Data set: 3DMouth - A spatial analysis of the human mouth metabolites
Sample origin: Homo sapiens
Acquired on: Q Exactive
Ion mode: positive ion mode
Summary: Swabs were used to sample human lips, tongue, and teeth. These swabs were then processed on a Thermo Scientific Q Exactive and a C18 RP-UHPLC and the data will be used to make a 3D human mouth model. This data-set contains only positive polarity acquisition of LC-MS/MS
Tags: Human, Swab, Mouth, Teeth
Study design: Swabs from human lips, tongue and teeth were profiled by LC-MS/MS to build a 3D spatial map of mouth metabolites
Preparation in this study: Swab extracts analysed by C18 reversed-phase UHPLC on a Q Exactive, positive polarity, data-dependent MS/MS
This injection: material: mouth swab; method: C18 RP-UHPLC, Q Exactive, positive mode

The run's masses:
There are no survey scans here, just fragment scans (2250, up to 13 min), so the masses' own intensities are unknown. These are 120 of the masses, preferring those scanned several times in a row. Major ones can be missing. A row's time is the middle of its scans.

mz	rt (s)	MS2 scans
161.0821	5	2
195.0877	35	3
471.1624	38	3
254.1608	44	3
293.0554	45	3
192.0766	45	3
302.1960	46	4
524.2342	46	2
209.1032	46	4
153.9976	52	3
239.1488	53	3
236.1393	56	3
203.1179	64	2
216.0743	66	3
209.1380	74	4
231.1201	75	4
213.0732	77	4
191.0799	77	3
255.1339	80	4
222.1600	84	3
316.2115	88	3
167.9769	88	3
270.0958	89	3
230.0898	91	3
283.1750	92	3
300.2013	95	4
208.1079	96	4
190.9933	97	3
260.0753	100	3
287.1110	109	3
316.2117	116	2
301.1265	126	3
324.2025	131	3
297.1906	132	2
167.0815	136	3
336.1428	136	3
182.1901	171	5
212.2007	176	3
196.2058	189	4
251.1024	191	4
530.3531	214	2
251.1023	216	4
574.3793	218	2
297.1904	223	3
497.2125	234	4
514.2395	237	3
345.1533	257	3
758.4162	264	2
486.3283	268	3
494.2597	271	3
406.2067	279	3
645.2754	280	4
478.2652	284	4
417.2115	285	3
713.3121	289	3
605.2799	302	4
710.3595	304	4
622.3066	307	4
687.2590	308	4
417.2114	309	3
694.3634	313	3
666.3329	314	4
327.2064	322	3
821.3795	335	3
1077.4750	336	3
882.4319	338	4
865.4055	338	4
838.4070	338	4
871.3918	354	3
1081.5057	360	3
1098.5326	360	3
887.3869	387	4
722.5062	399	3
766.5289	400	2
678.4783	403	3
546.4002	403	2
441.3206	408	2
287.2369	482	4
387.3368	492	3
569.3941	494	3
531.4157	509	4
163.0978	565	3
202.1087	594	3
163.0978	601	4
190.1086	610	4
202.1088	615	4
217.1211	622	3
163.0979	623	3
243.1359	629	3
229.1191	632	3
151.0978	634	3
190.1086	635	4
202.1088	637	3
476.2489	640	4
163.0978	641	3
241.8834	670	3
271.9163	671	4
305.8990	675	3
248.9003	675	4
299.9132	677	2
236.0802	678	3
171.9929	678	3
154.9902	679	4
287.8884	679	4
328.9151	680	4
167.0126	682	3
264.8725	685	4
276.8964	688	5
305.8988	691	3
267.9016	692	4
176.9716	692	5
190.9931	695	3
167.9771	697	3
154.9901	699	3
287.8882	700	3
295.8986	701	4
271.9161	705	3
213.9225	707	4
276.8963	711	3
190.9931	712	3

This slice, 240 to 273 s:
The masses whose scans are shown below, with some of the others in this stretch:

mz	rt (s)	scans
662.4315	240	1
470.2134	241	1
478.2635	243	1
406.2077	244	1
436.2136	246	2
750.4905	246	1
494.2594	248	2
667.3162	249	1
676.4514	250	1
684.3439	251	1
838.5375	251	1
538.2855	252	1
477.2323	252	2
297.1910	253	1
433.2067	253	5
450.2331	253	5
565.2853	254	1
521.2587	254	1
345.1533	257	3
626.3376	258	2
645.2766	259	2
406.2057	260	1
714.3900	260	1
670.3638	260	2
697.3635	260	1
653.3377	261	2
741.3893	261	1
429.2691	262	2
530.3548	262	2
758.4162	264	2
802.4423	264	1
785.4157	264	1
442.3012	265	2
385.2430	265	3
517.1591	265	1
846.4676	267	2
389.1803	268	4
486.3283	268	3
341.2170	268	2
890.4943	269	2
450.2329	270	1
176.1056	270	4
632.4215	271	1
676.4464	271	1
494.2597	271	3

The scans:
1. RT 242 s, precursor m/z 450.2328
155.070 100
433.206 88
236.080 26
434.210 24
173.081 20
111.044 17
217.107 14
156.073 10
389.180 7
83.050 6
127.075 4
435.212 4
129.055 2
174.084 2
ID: Likely 1,4,7,14,17,20-hexaoxacyclohexacosane-8,13,21,26-tetrone, O=C1CCCCC(=O)OCCOCCOC(=O)CCCCC(=O)OCCOCCO1 (C20H32O10, [M+NH4]+). Confidence 0.73.
Ranked candidates for C20H32O10 [M+NH4]+: 1,4,7,14,17,20-hexaoxacyclohexacosane-8,13,21,26-tetrone, O=C1CCCCC(=O)OCCOCCOC(=O)CCCCC(=O)OCCOCCO1: 0.73 | none of these: 0.27
Annotated peaks: 433.206: C20H33O10+ (loss of NH3) | 389.180: C18H29O9+ (loss of C2H7NO) | 217.107: C10H17O5+ | 173.081: C8H13O4+ | 127.075: C7H11O2+ | 111.044: C6H7O2+ | 83.050: C5H7O+

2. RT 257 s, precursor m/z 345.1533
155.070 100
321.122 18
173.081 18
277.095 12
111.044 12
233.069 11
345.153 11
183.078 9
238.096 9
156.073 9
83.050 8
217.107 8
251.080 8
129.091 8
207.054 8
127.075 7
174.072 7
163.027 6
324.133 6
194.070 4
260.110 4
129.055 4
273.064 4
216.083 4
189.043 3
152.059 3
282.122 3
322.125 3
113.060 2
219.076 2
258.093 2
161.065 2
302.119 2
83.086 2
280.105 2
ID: Tentative composition C16H25O8+. Confidence 0.73.
Annotated peaks: 345.153: C16H25O8+ precursor | 217.107: C10H17O5+ (loss of C6H8O3) | 173.081: C8H13O4+ (loss of C8H12O4) | 129.091: C7H13O2+ | 127.075: C7H11O2+ | 111.044: C6H7O2+ | 83.050: C5H7O+

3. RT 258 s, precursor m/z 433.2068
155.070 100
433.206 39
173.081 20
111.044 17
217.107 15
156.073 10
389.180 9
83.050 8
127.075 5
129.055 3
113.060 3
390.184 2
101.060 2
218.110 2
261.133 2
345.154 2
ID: [M+H]+ of C20H32O10; best candidate, uncertain: 1,4,7,14,17,20-hexaoxacyclohexacosane-8,13,21,26-tetrone, O=C1CCCCC(=O)OCCOCCOC(=O)CCCCC(=O)OCCOCCO1. Confidence 0.67. Likely class: Carboxylic acids and derivatives.
Ranked candidates for C20H32O10 [M+H]+: 1,4,7,14,17,20-hexaoxacyclohexacosane-8,13,21,26-tetrone, O=C1CCCCC(=O)OCCOCCOC(=O)CCCCC(=O)OCCOCCO1: 0.67 | none of these: 0.33
Annotated peaks: 433.206: C20H33O10+ precursor | 389.180: C18H29O9+ (loss of C2H4O) | 217.107: C10H17O5+ | 173.081: C8H13O4+ | 127.075: C7H11O2+ | 111.044: C6H7O2+ | 83.050: C5H7O+

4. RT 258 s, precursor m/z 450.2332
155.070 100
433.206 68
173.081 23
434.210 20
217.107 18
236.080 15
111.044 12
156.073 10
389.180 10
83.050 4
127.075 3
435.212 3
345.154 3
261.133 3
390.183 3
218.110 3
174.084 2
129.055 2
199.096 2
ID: Likely 1,4,7,14,17,20-hexaoxacyclohexacosane-8,13,21,26-tetrone, O=C1CCCCC(=O)OCCOCCOC(=O)CCCCC(=O)OCCOCCO1 (C20H32O10, [M+NH4]+). Confidence 0.74.
Ranked candidates for C20H32O10 [M+NH4]+: 1,4,7,14,17,20-hexaoxacyclohexacosane-8,13,21,26-tetrone, O=C1CCCCC(=O)OCCOCCOC(=O)CCCCC(=O)OCCOCCO1: 0.74 | none of these: 0.26
Annotated peaks: 433.206: C20H33O10+ (loss of NH3) | 389.180: C18H29O9+ (loss of C2H7NO) | 217.107: C10H17O5+ | 173.081: C8H13O4+ | 111.044: C6H7O2+ | 83.050: C5H7O+

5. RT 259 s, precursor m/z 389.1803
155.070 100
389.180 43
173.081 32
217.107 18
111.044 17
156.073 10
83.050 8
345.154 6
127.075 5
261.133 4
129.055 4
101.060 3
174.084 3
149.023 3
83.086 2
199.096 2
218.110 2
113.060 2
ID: [M+H]+ of C18H28O9; a weak lead is 1,4,7,14,17-pentaoxacyclotricosane-8,13,18,23-tetrone, O=C1CCCCC(=O)OCCOC(=O)CCCCC(=O)OCCOCCO1 or something close to it. Confidence 0.52.
Ranked candidates for C18H28O9 [M+H]+: 1,4,7,14,17-pentaoxacyclotricosane-8,13,18,23-tetrone, O=C1CCCCC(=O)OCCOC(=O)CCCCC(=O)OCCOCCO1: 0.38 | none of these: 0.62
Annotated peaks: 389.180: C18H29O9+ precursor | 345.154: C16H25O8+ (loss of C2H4O) | 261.133: C12H21O6+ (loss of C6H8O3) | 217.107: C10H17O5+ (loss of C8H12O4) | 173.081: C8H13O4+ | 127.075: C7H11O2+ | 111.044: C6H7O2+ | 83.050: C5H7O+

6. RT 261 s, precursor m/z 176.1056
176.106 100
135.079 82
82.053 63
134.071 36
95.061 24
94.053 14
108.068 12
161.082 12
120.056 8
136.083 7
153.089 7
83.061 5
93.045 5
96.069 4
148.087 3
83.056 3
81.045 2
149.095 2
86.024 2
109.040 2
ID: Small ions: 83.061 C4H7N2+.

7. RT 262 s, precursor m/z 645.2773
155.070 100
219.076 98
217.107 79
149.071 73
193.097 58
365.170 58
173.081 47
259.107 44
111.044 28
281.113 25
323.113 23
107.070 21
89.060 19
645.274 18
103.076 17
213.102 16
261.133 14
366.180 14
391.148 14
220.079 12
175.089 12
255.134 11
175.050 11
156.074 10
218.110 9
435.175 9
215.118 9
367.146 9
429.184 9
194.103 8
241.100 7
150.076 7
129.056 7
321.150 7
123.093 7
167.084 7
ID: Small ions: 123.093 C7H11N2+, 107.070 C4H11O3+, 89.060 C4H9O2+.

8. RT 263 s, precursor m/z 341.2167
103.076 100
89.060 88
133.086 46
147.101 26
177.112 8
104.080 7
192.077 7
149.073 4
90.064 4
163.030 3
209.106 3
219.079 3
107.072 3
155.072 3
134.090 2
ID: [M+H]+ of C15H32O8; a weak lead is COCCOCCOCCOCCOCCOCCOCCO or something close to it. Confidence 0.52. Likely class: Organooxygen compounds.
Ranked candidates for C15H32O8 [M+H]+: COCCOCCOCCOCCOCCOCCOCCO: 0.50 | none of these: 0.50
Annotated peaks: 177.112: C8H17O4+ (loss of C7H16O4) | 147.101: C7H15O3+ (loss of C8H18O5) | 103.076: C5H11O2+ | 89.060: C4H9O2+

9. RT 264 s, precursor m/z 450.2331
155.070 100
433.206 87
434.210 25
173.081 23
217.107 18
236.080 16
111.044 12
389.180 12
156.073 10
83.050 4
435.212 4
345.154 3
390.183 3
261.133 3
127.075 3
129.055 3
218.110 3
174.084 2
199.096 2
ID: Likely 1,4,7,14,17,20-hexaoxacyclohexacosane-8,13,21,26-tetrone, O=C1CCCCC(=O)OCCOCCOC(=O)CCCCC(=O)OCCOCCO1 (C20H32O10, [M+NH4]+). Confidence 0.74.
Ranked candidates for C20H32O10 [M+NH4]+: 1,4,7,14,17,20-hexaoxacyclohexacosane-8,13,21,26-tetrone, O=C1CCCCC(=O)OCCOCCOC(=O)CCCCC(=O)OCCOCCO1: 0.74 | none of these: 0.26
Annotated peaks: 433.206: C20H33O10+ (loss of NH3) | 389.180: C18H29O9+ (loss of C2H7NO) | 217.107: C10H17O5+ | 173.081: C8H13O4+ | 111.044: C6H7O2+

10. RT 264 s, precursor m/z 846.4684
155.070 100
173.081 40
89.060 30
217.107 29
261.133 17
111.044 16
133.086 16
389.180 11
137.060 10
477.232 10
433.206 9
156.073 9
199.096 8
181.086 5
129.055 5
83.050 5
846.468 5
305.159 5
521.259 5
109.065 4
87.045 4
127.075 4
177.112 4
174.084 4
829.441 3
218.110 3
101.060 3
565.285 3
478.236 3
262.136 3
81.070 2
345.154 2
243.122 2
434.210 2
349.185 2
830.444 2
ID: Tentative composition C38H72NO19+. Confidence 0.53.
Annotated peaks: 846.468: C38H72NO19+ precursor | 521.259: C24H41O12+ | 477.232: C22H37O11+ | 433.206: C20H33O10+ | 389.180: C18H29O9+ | 305.159: C14H25O7+ | 261.133: C12H21O6+ | 217.107: C10H17O5+ | 199.096: C10H15O4+ | 181.086: C10H13O3+ | 173.081: C8H13O4+ | 137.060: C8H9O2+ | 129.055: C6H9O3+ | 127.075: C7H11O2+ | 111.044: C6H7O2+ | 109.065: C7H9O+ | 89.060: C4H9O2+ | 87.045: C4H7O2+ | 83.050: C5H7O+

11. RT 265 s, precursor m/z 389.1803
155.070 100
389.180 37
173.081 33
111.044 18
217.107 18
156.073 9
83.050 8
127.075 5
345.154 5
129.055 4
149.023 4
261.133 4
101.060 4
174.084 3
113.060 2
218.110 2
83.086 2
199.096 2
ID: [M+H]+ of C18H28O9; a weak lead is 1,4,7,14,17-pentaoxacyclotricosane-8,13,18,23-tetrone, O=C1CCCCC(=O)OCCOC(=O)CCCCC(=O)OCCOCCO1 or something close to it. Confidence 0.52.
Ranked candidates for C18H28O9 [M+H]+: 1,4,7,14,17-pentaoxacyclotricosane-8,13,18,23-tetrone, O=C1CCCCC(=O)OCCOC(=O)CCCCC(=O)OCCOCCO1: 0.38 | none of these: 0.62
Annotated peaks: 389.180: C18H29O9+ precursor | 345.154: C16H25O8+ (loss of C2H4O) | 217.107: C10H17O5+ (loss of C8H12O4) | 173.081: C8H13O4+ | 149.023: C8H5O3+ | 129.055: C6H9O3+ | 127.075: C7H11O2+ | 111.044: C6H7O2+ | 83.050: C5H7O+

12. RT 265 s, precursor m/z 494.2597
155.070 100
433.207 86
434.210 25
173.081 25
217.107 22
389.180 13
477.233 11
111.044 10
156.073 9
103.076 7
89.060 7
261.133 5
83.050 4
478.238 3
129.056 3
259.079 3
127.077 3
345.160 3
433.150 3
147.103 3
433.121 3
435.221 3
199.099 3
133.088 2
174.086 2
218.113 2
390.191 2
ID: Ion C22H40NO11+, likely [M+NH4]+ of C22H36O11; structure open. Confidence 0.88. Likely class: Carboxylic acids and derivatives.
Ranked candidates for C22H36O11 [M+NH4]+: O=C1CCCCC(=O)OCCOCCOC(=O)CCCCC(=O)OCCOCCOCCO1 (in silico): 0.09 | O=C1CCCCC(=O)OCCOC(=O)CCCCC(=O)OCCOCCOCCOCCO1 (in silico): 0.03 | none of these: 0.88
Annotated peaks: 477.233: C22H37O11+ (loss of NH3) | 433.207: C20H33O10+ (loss of C2H7NO) | 389.180: C18H29O9+ (loss of C4H11NO2) | 261.133: C12H21O6+ | 217.107: C10H17O5+ | 173.081: C8H13O4+ | 111.044: C6H7O2+ | 103.076: C5H11O2+ | 89.060: C4H9O2+ | 83.050: C5H7O+

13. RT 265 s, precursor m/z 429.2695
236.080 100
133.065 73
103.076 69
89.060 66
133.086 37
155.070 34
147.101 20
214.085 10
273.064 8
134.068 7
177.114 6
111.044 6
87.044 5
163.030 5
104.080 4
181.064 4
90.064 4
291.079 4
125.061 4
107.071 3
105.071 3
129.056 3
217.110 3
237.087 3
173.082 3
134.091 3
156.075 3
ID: Ion C19H41O10+, likely [M+H]+ of C19H40O10; structure open. Confidence 0.96.
Ranked candidates for C19H40O10 [M+H]+: nonaethylene glycol monomethyl ether, COCCOCCOCCOCCOCCOCCOCCOCCOCCO: 0.23 | none of these: 0.77
Annotated peaks: 147.101: C7H15O3+ | 133.065: C9H9O+ | 111.044: C6H7O2+ | 103.076: C5H11O2+ | 89.060: C4H9O2+ | 87.044: C4H7O2+

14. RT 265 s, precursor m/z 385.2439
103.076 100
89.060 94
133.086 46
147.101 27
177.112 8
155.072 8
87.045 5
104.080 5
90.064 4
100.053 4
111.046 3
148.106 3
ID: [M+H]+ of C17H36O9; best candidate, uncertain: COCCOCCOCCOCCOCCOCCOCCOCCO. Confidence 0.53. Likely class: Organooxygen compounds.
Ranked candidates for C17H36O9 [M+H]+: COCCOCCOCCOCCOCCOCCOCCOCCO: 0.53 | none of these: 0.47
Annotated peaks: 177.112: C8H17O4+ | 147.101: C7H15O3+ | 103.076: C5H11O2+ | 89.060: C4H9O2+ | 87.045: C4H7O2+

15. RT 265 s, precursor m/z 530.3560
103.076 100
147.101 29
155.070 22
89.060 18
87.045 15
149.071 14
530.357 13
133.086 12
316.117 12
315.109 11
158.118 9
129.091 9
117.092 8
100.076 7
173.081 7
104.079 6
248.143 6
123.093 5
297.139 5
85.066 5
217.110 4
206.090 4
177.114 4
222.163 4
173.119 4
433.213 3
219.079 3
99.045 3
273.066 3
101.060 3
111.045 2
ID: Tentative composition C24H52NO11+. Confidence 0.65.
Annotated peaks: 530.357: C24H52NO11+ precursor | 248.143: C18H18N+ | 173.081: C8H13O4+ | 158.118: C8H16NO2+ | 147.101: C7H15O3+ | 129.091: C7H13O2+ | 103.076: C5H11O2+ | 89.060: C4H9O2+ | 87.045: C4H7O2+ | 85.066: C5H9O+

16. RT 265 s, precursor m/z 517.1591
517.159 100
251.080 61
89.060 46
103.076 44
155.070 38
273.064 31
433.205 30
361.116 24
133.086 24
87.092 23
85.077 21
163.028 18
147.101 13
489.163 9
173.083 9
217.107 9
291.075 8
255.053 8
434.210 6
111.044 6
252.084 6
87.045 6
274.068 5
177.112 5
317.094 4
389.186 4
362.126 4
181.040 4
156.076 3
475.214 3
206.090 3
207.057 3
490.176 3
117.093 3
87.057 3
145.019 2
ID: Candidate ion formulas, none certain: C26H26N2NaO8+, score 0.08. Neutral losses: CO to 489.163. Small ions: 89.060 C4H9O2+, 87.092 C4H11N2+, 87.045 C4H7O2+, 85.077 C4H9N2+.

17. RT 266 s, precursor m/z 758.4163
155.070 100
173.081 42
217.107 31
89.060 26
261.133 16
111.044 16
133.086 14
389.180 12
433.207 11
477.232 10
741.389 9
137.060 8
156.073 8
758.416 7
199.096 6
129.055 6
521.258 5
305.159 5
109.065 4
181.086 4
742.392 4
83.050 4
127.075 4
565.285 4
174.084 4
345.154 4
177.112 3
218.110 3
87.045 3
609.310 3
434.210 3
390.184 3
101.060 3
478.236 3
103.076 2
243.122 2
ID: Tentative composition C34H64NO17+. Confidence 0.60.
Annotated peaks: 758.416: C34H64NO17+ precursor | 741.389: C34H61O17+ (loss of NH3) | 521.258: C24H41O12+ | 477.232: C22H37O11+ | 433.207: C20H33O10+ | 389.180: C18H29O9+ | 305.159: C14H25O7+ | 261.133: C12H21O6+ | 217.107: C10H17O5+ | 199.096: C10H15O4+ | 181.086: C10H13O3+ | 173.081: C8H13O4+ | 137.060: C8H9O2+ | 129.055: C6H9O3+ | 127.075: C7H11O2+ | 111.044: C6H7O2+ | 109.065: C7H9O+ | 89.060: C4H9O2+ | 83.050: C5H7O+

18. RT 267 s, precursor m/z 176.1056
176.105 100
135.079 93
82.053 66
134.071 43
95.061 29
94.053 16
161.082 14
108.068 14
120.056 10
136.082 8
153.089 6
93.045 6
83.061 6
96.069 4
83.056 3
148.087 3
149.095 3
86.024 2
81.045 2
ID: No confident match or formula.

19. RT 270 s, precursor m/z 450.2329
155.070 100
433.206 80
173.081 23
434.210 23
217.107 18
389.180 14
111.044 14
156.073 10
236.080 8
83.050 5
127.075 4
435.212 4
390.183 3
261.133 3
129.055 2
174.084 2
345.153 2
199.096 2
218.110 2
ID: Likely 1,4,7,14,17,20-hexaoxacyclohexacosane-8,13,21,26-tetrone, O=C1CCCCC(=O)OCCOCCOC(=O)CCCCC(=O)OCCOCCO1 (C20H32O10, [M+NH4]+). Confidence 0.74.
Ranked candidates for C20H32O10 [M+NH4]+: 1,4,7,14,17,20-hexaoxacyclohexacosane-8,13,21,26-tetrone, O=C1CCCCC(=O)OCCOCCOC(=O)CCCCC(=O)OCCOCCO1: 0.74 | none of these: 0.26
Annotated peaks: 433.206: C20H33O10+ (loss of NH3) | 389.180: C18H29O9+ (loss of C2H7NO) | 217.107: C10H17O5+ | 173.081: C8H13O4+ | 111.044: C6H7O2+ | 83.050: C5H7O+

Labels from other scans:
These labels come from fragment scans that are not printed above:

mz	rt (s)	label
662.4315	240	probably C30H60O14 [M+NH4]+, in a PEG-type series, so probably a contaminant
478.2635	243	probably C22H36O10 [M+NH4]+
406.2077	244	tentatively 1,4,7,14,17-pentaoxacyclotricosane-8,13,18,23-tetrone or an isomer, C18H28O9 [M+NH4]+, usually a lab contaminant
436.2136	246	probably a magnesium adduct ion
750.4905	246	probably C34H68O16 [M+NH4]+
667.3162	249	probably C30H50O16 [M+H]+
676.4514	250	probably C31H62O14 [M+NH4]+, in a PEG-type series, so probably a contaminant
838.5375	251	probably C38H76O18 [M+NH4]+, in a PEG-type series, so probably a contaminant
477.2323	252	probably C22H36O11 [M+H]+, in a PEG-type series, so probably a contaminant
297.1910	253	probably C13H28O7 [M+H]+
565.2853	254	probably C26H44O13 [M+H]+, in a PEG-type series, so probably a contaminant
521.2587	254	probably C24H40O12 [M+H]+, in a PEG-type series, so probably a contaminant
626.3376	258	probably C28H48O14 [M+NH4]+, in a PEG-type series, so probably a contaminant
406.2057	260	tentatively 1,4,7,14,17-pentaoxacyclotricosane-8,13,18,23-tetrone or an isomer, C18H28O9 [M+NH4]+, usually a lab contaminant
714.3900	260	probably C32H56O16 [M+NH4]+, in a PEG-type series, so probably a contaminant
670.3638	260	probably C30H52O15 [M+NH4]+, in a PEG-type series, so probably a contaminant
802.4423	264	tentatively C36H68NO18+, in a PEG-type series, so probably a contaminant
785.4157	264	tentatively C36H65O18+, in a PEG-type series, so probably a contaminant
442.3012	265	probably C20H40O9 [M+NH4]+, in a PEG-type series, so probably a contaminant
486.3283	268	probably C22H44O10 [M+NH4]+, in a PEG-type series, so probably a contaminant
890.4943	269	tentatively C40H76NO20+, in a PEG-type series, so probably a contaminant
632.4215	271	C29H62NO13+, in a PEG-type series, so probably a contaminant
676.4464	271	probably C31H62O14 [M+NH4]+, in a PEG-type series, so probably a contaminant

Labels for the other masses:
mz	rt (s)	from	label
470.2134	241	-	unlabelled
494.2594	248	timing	probably [M+NH4]+ of the molecule that gives 477.2323 (C22H36O11), in a PEG-type series, so probably a contaminant
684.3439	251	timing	probably [M+NH4]+ of the molecule that gives 667.3162 (C30H50O16)
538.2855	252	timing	probably [M+NH4]+ of the molecule that gives 521.2587 (C24H40O12), in a PEG-type series, so probably a contaminant
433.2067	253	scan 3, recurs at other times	tentatively 1,4,7,14,17,20-hexaoxacyclohexacosane-8,13,21,26-tetrone, C20H32O10 [M+H]+, usually a lab contaminant (perhaps background, or a peak's tail)
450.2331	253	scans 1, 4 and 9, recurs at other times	likely 1,4,7,14,17,20-hexaoxacyclohexacosane-8,13,21,26-tetrone, C20H32O10 [M+NH4]+, usually a lab contaminant (perhaps background, or a peak's tail)
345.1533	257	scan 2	tentatively C16H25O8+
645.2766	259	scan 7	unlabelled
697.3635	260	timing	probably [M+H]+ of the molecule that gives 714.3900 (C32H56O16), in a PEG-type series, so probably a contaminant
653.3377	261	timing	probably [M+H]+ of the molecule that gives 670.3638 (C30H52O15), in a PEG-type series, so probably a contaminant
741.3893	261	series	probably an ethoxylated polymer, in a series with steps of C2H4O
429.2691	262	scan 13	probably C19H40O10 [M+H]+
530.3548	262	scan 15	tentatively C24H52NO11+, in a PEG-type series, so probably a contaminant
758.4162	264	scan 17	tentatively C34H64NO17+, in a PEG-type series, so probably a contaminant
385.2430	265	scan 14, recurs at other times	tentatively COCCOCCOCCOCCOCCOCCOCCOCCO, C17H36O9 [M+H]+, usually a lab contaminant (perhaps background, or a peak's tail)
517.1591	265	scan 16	unlabelled
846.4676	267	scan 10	tentatively C38H72NO19+, in a PEG-type series, so probably a contaminant
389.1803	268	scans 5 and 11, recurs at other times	tentatively 1,4,7,14,17-pentaoxacyclotricosane-8,13,18,23-tetrone or an isomer, C18H28O9 [M+H]+, usually a lab contaminant (perhaps background, or a peak's tail)
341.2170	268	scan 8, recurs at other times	tentatively COCCOCCOCCOCCOCCOCCOCCO or an isomer, C15H32O8 [M+H]+, usually a lab contaminant (perhaps background, or a peak's tail)
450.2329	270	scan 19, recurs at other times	likely 1,4,7,14,17,20-hexaoxacyclohexacosane-8,13,21,26-tetrone, C20H32O10 [M+NH4]+, usually a lab contaminant (perhaps background, or a peak's tail)
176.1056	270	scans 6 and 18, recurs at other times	unlabelled (perhaps background, or a peak's tail)
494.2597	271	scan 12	probably C22H36O11 [M+NH4]+, in a PEG-type series, so probably a contaminant

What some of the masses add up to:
- At 249 s, 2 masses probably come from one molecule, C30H50O16: 667.3162 [M+H]+ and 684.3439 [M+NH4]+.
- At 252 s, 2 masses probably come from one molecule, C22H36O11, in a PEG-type series, so probably a contaminant: 477.2323 [M+H]+ and 494.2594 [M+NH4]+.
- At 254 s, 2 masses probably come from one molecule, C24H40O12, in a PEG-type series, so probably a contaminant: 521.2587 [M+H]+ and 538.2855 [M+NH4]+.
- At 260 s, 2 masses probably come from one molecule, C32H56O16, in a PEG-type series, so probably a contaminant: 714.3900 [M+NH4]+ and 697.3635 [M+H]+.
- At 260 s, 2 masses probably come from one molecule, C30H52O15, in a PEG-type series, so probably a contaminant: 670.3638 [M+NH4]+ and 653.3377 [M+H]+.